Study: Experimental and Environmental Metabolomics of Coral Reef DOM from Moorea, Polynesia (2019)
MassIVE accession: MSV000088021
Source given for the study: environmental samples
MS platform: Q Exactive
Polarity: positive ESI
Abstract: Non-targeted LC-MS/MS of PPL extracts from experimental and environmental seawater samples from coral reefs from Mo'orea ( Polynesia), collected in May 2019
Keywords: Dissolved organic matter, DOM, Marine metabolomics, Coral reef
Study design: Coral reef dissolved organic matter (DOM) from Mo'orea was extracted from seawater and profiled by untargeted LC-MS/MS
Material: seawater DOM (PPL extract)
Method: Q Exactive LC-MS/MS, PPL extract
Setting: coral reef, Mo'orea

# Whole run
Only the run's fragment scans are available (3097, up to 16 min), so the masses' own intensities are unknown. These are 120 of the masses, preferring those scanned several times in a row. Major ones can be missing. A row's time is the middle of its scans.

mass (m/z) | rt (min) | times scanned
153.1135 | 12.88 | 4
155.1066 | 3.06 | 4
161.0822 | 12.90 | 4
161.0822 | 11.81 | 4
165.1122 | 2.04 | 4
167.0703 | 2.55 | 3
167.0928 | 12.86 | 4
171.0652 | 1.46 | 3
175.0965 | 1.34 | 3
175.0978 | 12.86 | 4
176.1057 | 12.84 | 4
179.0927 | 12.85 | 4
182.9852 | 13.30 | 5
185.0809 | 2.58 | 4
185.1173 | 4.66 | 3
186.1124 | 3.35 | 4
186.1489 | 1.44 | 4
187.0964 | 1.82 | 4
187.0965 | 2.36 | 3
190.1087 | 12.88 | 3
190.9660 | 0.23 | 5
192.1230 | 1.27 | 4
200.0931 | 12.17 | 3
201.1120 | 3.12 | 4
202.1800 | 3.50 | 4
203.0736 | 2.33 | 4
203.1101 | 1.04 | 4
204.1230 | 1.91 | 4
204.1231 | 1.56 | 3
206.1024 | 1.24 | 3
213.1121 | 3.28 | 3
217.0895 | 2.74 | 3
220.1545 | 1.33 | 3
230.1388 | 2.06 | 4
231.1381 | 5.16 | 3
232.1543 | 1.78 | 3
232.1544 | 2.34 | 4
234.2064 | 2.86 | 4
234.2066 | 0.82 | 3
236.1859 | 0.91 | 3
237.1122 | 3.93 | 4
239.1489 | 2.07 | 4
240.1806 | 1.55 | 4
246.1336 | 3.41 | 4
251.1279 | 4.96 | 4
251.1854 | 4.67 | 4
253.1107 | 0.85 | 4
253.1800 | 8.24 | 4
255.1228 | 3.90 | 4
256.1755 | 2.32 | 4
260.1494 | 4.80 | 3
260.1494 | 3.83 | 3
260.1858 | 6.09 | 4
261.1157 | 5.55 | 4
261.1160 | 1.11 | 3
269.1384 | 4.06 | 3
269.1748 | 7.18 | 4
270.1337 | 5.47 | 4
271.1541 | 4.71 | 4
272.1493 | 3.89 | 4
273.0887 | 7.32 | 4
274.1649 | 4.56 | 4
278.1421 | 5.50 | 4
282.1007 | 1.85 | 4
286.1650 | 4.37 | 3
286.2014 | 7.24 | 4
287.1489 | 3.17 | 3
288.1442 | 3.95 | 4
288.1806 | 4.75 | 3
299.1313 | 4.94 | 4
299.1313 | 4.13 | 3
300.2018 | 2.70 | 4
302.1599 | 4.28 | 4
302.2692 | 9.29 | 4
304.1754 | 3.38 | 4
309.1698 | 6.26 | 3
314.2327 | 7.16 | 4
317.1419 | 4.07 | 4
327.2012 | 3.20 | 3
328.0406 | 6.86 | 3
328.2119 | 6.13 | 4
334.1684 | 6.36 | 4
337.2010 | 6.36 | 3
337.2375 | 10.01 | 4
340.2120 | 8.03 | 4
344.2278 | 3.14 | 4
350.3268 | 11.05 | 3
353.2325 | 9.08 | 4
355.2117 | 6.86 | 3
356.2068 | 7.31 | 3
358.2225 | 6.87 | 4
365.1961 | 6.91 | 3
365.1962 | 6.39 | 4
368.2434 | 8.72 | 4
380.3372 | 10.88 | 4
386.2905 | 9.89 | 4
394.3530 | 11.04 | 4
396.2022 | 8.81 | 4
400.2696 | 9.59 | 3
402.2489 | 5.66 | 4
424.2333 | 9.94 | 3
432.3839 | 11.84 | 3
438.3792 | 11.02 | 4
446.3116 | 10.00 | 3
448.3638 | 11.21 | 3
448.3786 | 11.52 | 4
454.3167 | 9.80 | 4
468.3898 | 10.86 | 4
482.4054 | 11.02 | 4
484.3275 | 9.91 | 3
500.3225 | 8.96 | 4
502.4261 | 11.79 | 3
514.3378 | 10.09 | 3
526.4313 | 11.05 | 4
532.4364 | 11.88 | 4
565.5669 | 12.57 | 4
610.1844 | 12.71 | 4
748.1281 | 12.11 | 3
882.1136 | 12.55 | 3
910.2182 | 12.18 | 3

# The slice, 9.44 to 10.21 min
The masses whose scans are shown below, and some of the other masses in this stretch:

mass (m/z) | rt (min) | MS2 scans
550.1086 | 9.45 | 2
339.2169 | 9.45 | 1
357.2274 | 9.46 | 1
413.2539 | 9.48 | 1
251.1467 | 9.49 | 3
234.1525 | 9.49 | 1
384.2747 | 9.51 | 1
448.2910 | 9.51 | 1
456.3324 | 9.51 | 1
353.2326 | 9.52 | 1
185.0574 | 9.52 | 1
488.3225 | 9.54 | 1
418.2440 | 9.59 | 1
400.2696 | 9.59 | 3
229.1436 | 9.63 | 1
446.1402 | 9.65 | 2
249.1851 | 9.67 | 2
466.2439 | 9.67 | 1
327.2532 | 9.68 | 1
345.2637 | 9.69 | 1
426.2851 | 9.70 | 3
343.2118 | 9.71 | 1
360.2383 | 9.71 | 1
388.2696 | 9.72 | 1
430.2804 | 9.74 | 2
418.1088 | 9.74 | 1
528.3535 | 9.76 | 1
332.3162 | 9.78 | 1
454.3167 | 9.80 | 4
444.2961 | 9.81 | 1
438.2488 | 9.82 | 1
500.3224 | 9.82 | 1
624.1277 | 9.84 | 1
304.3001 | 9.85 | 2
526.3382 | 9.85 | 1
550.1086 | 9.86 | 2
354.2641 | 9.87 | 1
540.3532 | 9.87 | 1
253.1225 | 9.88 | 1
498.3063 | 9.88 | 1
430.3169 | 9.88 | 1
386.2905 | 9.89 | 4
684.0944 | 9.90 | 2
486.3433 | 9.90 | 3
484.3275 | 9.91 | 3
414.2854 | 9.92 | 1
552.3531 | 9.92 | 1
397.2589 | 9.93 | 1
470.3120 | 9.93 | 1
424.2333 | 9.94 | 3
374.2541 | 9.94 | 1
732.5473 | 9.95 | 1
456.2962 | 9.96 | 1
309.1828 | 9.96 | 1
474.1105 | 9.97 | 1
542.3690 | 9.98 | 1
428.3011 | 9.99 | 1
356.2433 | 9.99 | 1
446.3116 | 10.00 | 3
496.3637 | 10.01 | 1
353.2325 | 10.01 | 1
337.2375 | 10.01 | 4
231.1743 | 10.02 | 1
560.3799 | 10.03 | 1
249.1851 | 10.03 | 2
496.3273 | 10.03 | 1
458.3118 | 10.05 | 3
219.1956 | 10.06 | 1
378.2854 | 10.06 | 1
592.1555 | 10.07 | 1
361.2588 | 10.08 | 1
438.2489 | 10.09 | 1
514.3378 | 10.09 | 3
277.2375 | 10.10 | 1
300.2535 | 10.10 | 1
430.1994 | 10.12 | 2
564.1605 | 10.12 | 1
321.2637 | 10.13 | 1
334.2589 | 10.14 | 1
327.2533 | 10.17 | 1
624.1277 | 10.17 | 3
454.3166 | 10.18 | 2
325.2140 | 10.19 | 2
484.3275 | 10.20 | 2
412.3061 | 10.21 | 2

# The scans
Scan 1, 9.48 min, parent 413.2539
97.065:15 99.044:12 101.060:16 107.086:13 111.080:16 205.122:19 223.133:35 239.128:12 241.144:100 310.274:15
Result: The ion is C22H37O7+. Confidence 0.98.
Annotated peaks: 97.065: C6H9O+; 99.044: C5H7O2+; 101.060: C5H9O2+; 107.086: C8H11+; 111.080: C7H11O+; 205.122: C13H17O2+; 223.133: C13H19O3+; 239.128: C13H19O4+; 241.144: C13H21O4+

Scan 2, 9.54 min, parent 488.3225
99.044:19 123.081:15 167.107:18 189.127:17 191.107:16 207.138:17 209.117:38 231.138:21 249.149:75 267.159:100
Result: Ion C25H46NO8+, likely [M+NH4]+ of C25H42O8; structure open. Confidence 0.93.
Annotated peaks: 99.044: C5H7O2+; 167.107: C10H15O2+; 189.127: C13H17O+; 191.107: C12H15O2+; 207.138: C13H19O2+; 209.117: C12H17O3+; 231.138: C15H19O2+; 249.149: C15H21O3+; 267.159: C15H23O4+

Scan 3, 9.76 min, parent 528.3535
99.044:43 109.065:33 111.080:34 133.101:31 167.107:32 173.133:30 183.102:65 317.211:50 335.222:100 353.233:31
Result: Ion C28H50NO8+, likely [M+NH4]+ of C28H46O8; structure open. Confidence 0.97.
Annotated peaks: 99.044: C5H7O2+; 109.065: C7H9O+; 111.080: C7H11O+; 167.107: C10H15O2+; 173.133: C13H17+; 183.102: C10H15O3+; 335.222: C20H31O4+; 353.233: C20H33O5+

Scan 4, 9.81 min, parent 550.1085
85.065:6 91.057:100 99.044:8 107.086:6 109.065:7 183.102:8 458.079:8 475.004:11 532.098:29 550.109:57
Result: Candidate ion formulas, none certain: C29H25ClNO6S+, score 0.10; C17H28NO17S+, score 0.10. Neutral losses: H2O to 532.098. Low-mass fragments fit 109.065 C7H9O+, 107.086 C8H11+, 99.044 C5H7O2+, 85.065 C5H9O+.

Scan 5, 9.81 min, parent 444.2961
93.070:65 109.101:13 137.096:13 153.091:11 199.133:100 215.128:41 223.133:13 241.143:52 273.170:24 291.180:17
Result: Ion C23H42NO7+, likely [M+NH4]+ of C23H38O7; structure open. Confidence 0.87.
Annotated peaks: 93.070: C7H9+; 109.101: C8H13+; 137.096: C9H13O+; 153.091: C9H13O2+; 199.133: C11H19O3+; 215.128: C11H19O4+; 223.133: C13H19O3+; 241.143: C13H21O4+; 273.170: C14H25O5+; 291.180: C14H27O6+

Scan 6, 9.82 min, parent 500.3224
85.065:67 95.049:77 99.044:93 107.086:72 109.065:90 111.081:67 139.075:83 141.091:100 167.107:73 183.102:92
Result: Ion C26H46NO8+, likely [M+NH4]+ of C26H42O8; structure open. Confidence 0.82.
Annotated peaks: 85.065: C5H9O+; 95.049: C6H7O+; 99.044: C5H7O2+; 107.086: C8H11+; 109.065: C7H9O+; 111.081: C7H11O+; 139.075: C8H11O2+; 141.091: C8H13O2+; 167.107: C10H15O2+; 183.102: C10H15O3+

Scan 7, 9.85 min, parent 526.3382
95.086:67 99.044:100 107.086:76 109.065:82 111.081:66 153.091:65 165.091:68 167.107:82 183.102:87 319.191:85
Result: Ion C28H48NO8+, likely [M+NH4]+ of C28H44O8; structure open. Confidence 0.89.
Annotated peaks: 95.086: C7H11+; 99.044: C5H7O2+; 107.086: C8H11+; 109.065: C7H9O+; 111.081: C7H11O+; 153.091: C9H13O2+; 165.091: C10H13O2+; 167.107: C10H15O2+; 183.102: C10H15O3+; 319.191: C19H27O4+

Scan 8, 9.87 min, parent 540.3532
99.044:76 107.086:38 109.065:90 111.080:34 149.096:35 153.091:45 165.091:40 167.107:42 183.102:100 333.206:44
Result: Ion C29H50NO8+, likely [M+NH4]+ of C29H46O8; structure open. Confidence 0.90.
Annotated peaks: 99.044: C5H7O2+; 107.086: C8H11+; 109.065: C7H9O+; 111.080: C7H11O+; 153.091: C9H13O2+; 165.091: C10H13O2+; 167.107: C10H15O2+; 183.102: C10H15O3+; 333.206: C20H29O4+

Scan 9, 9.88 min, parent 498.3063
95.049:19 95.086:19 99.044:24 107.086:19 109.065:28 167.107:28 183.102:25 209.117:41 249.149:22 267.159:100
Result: Ion C26H44NO8+, likely [M+NH4]+ of C26H40O8; structure open. Confidence 0.88.
Annotated peaks: 95.049: C6H7O+; 95.086: C7H11+; 99.044: C5H7O2+; 107.086: C8H11+; 109.065: C7H9O+; 167.107: C10H15O2+; 183.102: C10H15O3+; 209.117: C12H17O3+; 249.149: C15H21O3+; 267.159: C15H23O4+

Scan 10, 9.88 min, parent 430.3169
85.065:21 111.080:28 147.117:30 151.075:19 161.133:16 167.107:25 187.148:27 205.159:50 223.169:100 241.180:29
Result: Candidate ion formulas, none certain: C23H44NO6+, score 0.74. If C23H44NO6+: assigned product ions: 241.180 C14H25O3+, 223.169 C14H23O2+, 205.159 C14H21O+, 187.148 C14H19+, 167.107 C10H15O2+, 161.133 C12H17+, 151.075 C9H11O2+, 147.117 C11H15+, 111.080 C7H11O+, 85.065 C5H9O+.

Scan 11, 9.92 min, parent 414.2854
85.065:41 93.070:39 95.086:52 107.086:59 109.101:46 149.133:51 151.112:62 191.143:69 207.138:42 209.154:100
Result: Ion C22H40NO6+, likely [M+NH4]+ of C22H36O6; structure open. Confidence 0.90.
Annotated peaks: 85.065: C5H9O+; 93.070: C7H9+; 95.086: C7H11+; 107.086: C8H11+; 109.101: C8H13+; 149.133: C11H17+; 151.112: C10H15O+; 191.143: C13H19O+; 207.138: C13H19O2+; 209.154: C13H21O2+

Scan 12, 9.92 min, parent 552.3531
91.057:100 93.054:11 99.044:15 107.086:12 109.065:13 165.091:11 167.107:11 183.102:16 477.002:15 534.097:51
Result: The ion is C30H50NO8+. A better scan would help confirm this. Some main peaks are unassigned, so the spectrum may be mixed.

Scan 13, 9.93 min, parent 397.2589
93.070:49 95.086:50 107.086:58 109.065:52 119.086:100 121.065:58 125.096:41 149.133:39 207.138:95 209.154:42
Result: Elutes with scan 11, and together they fit one molecule, C22H36O6, as [M+NH4]+ there and [M+H]+ here. The ion is then C22H37O6+.
Annotated peaks: 93.070: C7H9+; 95.086: C7H11+; 107.086: C8H11+; 109.065: C7H9O+; 119.086: C9H11+; 121.065: C8H9O+; 125.096: C8H13O+; 149.133: C11H17+; 207.138: C13H19O2+; 209.154: C13H21O2+

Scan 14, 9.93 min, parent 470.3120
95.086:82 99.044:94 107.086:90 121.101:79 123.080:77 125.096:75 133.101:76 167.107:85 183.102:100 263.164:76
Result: Ion C25H44NO7+, likely [M+NH4]+ of C25H40O7; structure open. Confidence 0.87.
Annotated peaks: 95.086: C7H11+; 99.044: C5H7O2+; 107.086: C8H11+; 125.096: C8H13O+; 167.107: C10H15O2+; 183.102: C10H15O3+; 263.164: C16H23O3+

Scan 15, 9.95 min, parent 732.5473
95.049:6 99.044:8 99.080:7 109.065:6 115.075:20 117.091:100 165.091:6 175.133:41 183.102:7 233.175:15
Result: Tentatively PPG (12), CC(O)COC(C)COC(C)COC(C)COC(C)COC(C)COC(C)COC(C)COC(C)COC(C)COC(C)COC(C)CO (C36H74O13, [M+NH4]+). Confidence 0.65. Class: Organooxygen compounds.
Annotated peaks: 95.049: C6H7O+; 99.044: C5H7O2+; 99.080: C6H11O+; 109.065: C7H9O+; 115.075: C6H11O2+; 117.091: C6H13O2+; 165.091: C10H13O2+; 175.133: C9H19O3+; 183.102: C10H15O3+; 233.175: C12H25O4+
Candidates for C36H74O13 [M+NH4]+, with the chance of each: PPG (12), CC(O)COC(C)COC(C)COC(C)COC(C)COC(C)COC(C)COC(C)COC(C)COC(C)COC(C)COC(C)CO: 0.65; OCCCOCCCOCCCOCCCOCCCOCCCOCCCOCCCOCCCOCCCOCCCOCCCO: 0.05; something else: 0.30

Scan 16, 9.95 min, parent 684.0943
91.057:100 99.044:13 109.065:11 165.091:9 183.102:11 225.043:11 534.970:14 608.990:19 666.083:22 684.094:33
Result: Candidate ion formulas, none certain: C20H30NO23S+, score 0.08. Neutral losses: H2O to 666.083. Low-mass fragments fit 165.091 C10H13O2+, 109.065 C7H9O+, 99.044 C5H7O2+.

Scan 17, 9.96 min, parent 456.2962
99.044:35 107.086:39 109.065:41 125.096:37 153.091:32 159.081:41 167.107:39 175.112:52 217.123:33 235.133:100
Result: Ion C24H42NO7+, likely [M+NH4]+ of C24H38O7; structure open. Confidence 0.86.
Annotated peaks: 99.044: C5H7O2+; 107.086: C8H11+; 109.065: C7H9O+; 125.096: C8H13O+; 153.091: C9H13O2+; 159.081: C11H11O+; 167.107: C10H15O2+; 175.112: C12H15O+; 217.123: C14H17O2+; 235.133: C14H19O3+

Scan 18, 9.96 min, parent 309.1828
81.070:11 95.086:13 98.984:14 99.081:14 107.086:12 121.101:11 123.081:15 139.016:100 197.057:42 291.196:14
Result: Candidate ion formulas, none certain: C14H30O5P+, score 0.27. Low-mass fragments fit 107.086 C8H11+, 99.081 C6H11O+, 95.086 C7H11+, 81.070 C6H9+.

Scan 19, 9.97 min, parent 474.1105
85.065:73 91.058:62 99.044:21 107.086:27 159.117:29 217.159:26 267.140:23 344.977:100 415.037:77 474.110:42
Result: Neutral losses: C3H9N to 415.037. Low-mass fragments fit 159.117 C12H15+, 107.086 C8H11+, 99.044 C5H7O2+, 85.065 C5H9O+.

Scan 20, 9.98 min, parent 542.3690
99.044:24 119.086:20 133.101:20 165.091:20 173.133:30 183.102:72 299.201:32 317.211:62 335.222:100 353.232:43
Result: Ion C29H52NO8+, likely [M+NH4]+ of C29H48O8; structure open. Confidence 0.87.
Annotated peaks: 99.044: C5H7O2+; 119.086: C9H11+; 165.091: C10H13O2+; 173.133: C13H17+; 183.102: C10H15O3+; 335.222: C20H31O4+; 353.232: C20H33O5+

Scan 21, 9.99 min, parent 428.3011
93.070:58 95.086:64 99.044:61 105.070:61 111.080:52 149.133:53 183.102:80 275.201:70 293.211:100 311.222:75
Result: Best ion formula, uncertain: C23H42NO6+. A better scan would help confirm this. Confidence 0.75.
Annotated peaks: 93.070: C7H9+; 95.086: C7H11+; 99.044: C5H7O2+; 105.070: C8H9+; 111.080: C7H11O+; 149.133: C11H17+; 183.102: C10H15O3+; 293.211: C18H29O3+; 311.222: C18H31O4+

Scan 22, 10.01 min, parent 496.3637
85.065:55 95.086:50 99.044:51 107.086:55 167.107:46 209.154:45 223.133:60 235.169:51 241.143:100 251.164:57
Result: Best ion formula, uncertain: C28H50NO6+. Confidence 0.84.
Annotated peaks: 85.065: C5H9O+; 95.086: C7H11+; 99.044: C5H7O2+; 107.086: C8H11+; 167.107: C10H15O2+; 209.154: C13H21O2+; 223.133: C13H19O3+; 235.169: C15H23O2+; 241.143: C13H21O4+; 251.164: C15H23O3+

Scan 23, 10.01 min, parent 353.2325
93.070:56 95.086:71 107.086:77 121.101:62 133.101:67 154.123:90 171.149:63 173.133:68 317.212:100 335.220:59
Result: Ion C20H33O5+, likely [M+H]+ of C20H32O5; structure open. Confidence 0.73.
Annotated peaks: 93.070: C7H9+; 95.086: C7H11+; 107.086: C8H11+; 173.133: C13H17+; 317.212: C20H29O3+

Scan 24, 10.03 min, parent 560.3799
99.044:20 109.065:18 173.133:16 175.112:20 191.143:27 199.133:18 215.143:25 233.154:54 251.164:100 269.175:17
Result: Ion C29H54NO9+, likely [M+NH4]+ of C29H50O9; structure open. A better scan would help confirm this. Confidence 0.88.
Annotated peaks: 99.044: C5H7O2+; 109.065: C7H9O+; 173.133: C13H17+; 175.112: C12H15O+; 191.143: C13H19O+; 199.133: C11H19O3+; 215.143: C15H19O+; 233.154: C15H21O2+; 251.164: C15H23O3+; 269.175: C15H25O4+

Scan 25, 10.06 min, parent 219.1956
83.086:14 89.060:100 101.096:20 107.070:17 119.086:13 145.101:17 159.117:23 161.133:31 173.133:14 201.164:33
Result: [M+H]+ of C12H26O3; a weak lead is 1-[2-(2-butoxyethoxy)ethoxy]butane, CCCCOCCOCCOCCCC or something close to it.

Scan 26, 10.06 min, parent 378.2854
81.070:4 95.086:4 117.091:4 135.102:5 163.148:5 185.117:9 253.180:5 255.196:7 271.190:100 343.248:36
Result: Ion C19H40NO6+, likely [M+NH4]+ of C19H36O6; structure open. Some main peaks are unassigned, so the spectrum may be mixed.

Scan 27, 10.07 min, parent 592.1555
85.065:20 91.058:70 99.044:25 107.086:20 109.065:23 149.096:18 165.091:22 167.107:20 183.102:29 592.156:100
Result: Low-mass fragments fit 167.107 C10H15O2+, 165.091 C10H13O2+, 109.065 C7H9O+, 107.086 C8H11+, 99.044 C5H7O2+, 85.065 C5H9O+.

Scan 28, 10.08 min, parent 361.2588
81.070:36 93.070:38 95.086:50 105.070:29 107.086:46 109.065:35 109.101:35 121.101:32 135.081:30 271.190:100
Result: Ion C19H37O6+, likely [M+H]+ of C19H36O6; structure open. Confidence 0.81.
Annotated peaks: 81.070: C6H9+; 93.070: C7H9+; 95.086: C7H11+; 105.070: C8H9+; 107.086: C8H11+; 109.065: C7H9O+; 109.101: C8H13+; 271.190: C15H27O4+

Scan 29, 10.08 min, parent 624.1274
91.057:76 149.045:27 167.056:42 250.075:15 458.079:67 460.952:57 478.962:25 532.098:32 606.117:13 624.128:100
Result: Neutral losses: H2O to 606.117. Low-mass fragments fit 149.045 C5H9O5+.

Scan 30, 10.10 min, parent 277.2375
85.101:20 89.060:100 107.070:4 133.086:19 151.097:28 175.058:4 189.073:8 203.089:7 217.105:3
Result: Likely 2-[2-(2-nonoxyethoxy)ethoxy]ethanol, CCCCCCCCCOCCOCCOCCO (C15H32O4, [M+H]+). Confidence 0.73.
Annotated peaks: 85.101: C6H13+ (piece *CCCCCC); 107.070: C4H11O3+ (piece *OCCOCCO); 151.097: C6H15O4+ (piece *OCCOCCOCCO)
Candidates for C15H32O4 [M+H]+, with the chance of each: 2-[2-(2-nonoxyethoxy)ethoxy]ethanol, CCCCCCCCCOCCOCCOCCO: 0.73; 2-[2-[2-(2-methyloctoxy)ethoxy]ethoxy]ethanol, CCCCCCC(C)COCCOCCOCCO: 0.03; something else: 0.24

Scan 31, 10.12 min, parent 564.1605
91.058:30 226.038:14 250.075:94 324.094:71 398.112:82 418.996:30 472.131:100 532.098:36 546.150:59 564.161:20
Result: Neutral losses: H2O to 546.150.

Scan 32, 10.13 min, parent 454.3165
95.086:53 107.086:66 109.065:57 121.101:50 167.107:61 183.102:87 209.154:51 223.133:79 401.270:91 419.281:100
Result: Ion C25H44NO6+, likely [M+NH4]+ of C25H40O6; structure open. Confidence 0.87.
Annotated peaks: 95.086: C7H11+; 107.086: C8H11+; 109.065: C7H9O+; 167.107: C10H15O2+; 183.102: C10H15O3+; 209.154: C13H21O2+; 223.133: C13H19O3+; 401.270: C25H37O4+

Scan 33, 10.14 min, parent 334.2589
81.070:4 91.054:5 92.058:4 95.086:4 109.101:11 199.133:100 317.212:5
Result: Ion C17H36NO5+, likely [M+NH4]+ of C17H32O5; structure open. Some main peaks are unassigned, so the spectrum may be mixed.

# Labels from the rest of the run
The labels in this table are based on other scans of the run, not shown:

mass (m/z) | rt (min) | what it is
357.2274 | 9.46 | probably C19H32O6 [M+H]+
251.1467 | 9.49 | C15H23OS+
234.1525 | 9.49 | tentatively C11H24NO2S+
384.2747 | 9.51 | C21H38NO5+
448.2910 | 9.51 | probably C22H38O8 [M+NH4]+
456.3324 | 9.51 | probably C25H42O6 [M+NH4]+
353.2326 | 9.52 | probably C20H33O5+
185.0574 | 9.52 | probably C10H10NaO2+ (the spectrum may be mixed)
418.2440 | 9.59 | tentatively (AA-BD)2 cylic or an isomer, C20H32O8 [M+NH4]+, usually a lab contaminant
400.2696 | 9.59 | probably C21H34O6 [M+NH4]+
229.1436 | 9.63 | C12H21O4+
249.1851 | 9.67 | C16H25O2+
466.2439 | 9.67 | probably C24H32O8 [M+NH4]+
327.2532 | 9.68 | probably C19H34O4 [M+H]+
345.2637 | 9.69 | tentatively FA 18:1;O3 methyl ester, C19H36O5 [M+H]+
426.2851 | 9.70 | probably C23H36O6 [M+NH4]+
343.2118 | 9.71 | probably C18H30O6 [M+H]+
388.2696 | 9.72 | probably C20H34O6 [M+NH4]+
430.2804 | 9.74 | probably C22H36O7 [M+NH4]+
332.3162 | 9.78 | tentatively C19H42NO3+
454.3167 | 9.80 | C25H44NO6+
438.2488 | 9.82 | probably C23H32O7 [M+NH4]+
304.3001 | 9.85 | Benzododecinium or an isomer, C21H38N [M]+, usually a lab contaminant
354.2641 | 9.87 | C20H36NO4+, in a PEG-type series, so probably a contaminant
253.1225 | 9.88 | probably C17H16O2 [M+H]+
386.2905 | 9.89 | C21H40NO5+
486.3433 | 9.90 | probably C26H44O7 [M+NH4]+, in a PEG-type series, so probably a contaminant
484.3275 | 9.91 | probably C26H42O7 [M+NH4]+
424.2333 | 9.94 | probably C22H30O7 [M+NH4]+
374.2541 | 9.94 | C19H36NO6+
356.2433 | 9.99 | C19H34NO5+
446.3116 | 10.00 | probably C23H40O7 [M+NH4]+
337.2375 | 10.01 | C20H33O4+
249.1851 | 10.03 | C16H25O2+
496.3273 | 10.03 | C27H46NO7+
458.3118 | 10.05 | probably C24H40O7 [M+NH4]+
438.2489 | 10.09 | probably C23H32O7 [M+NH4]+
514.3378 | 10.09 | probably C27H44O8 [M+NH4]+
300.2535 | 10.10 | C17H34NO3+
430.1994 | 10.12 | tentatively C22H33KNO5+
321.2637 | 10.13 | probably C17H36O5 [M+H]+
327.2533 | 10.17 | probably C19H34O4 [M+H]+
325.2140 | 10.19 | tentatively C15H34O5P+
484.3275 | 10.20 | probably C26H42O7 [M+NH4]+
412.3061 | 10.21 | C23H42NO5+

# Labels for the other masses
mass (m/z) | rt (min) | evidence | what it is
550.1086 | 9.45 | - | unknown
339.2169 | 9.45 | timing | probably [M+H-H2O]+ of the molecule that gives 357.2274 (C19H32O6)
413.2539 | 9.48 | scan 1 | C22H37O7+
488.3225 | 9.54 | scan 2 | probably C25H42O8 [M+NH4]+
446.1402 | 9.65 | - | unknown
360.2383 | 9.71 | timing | probably [M+NH4]+ of the molecule that gives 343.2118 (C18H30O6)
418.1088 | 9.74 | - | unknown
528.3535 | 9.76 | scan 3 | probably C28H46O8 [M+NH4]+
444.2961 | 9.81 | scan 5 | probably C23H38O7 [M+NH4]+
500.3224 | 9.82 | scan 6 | probably C26H42O8 [M+NH4]+
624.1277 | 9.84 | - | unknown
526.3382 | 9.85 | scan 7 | probably C28H44O8 [M+NH4]+
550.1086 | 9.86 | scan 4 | unknown
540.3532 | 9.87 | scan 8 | probably C29H46O8 [M+NH4]+
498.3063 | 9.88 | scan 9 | probably C26H40O8 [M+NH4]+
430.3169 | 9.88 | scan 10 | unknown
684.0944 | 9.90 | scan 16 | unknown
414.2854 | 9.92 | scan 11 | probably C22H36O6 [M+NH4]+
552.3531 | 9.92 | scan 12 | probably C30H50NO8+ (the spectrum may be mixed)
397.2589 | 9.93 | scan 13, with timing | probably [M+H]+ of the molecule that gives 414.2854 (C22H36O6)
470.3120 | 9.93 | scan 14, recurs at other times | probably C25H40O7 [M+NH4]+ (perhaps background, or a peak's tail)
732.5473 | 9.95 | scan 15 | tentatively PPG (12), C36H74O13 [M+NH4]+, usually a lab contaminant
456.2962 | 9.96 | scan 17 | probably C24H38O7 [M+NH4]+
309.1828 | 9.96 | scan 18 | unknown
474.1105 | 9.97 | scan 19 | unknown
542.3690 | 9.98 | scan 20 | probably C29H48O8 [M+NH4]+
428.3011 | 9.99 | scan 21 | tentatively C23H42NO6+
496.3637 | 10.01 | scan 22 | tentatively C28H50NO6+
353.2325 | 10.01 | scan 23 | probably C20H32O5 [M+H]+
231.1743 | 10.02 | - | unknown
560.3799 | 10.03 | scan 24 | probably C29H50O9 [M+NH4]+
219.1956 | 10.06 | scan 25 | tentatively 1-[2-(2-butoxyethoxy)ethoxy]butane or an isomer, C12H26O3 [M+H]+, usually a lab contaminant
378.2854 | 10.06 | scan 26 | probably C19H36O6 [M+NH4]+ (the spectrum may be mixed)
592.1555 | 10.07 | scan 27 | unknown
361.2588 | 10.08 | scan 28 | probably C19H36O6 [M+H]+
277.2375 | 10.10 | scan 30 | likely 2-[2-(2-nonoxyethoxy)ethoxy]ethanol, C15H32O4 [M+H]+, usually a lab contaminant
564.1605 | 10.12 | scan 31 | unknown
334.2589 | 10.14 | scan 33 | probably C17H32O5 [M+NH4]+ (the spectrum may be mixed)
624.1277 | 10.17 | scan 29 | unknown
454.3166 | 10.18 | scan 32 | probably C25H40O6 [M+NH4]+

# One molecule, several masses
- At 9.46 min, 2 masses probably come from one molecule, C19H32O6: 357.2274 [M+H]+ and 339.2169 [M+H-H2O]+.
- At 9.71 min, 2 masses probably come from one molecule, C18H30O6: 343.2118 [M+H]+ and 360.2383 [M+NH4]+.
- At 9.92 min, 2 masses probably come from one molecule, C22H36O6: 414.2854 [M+NH4]+ and 397.2589 [M+H]+.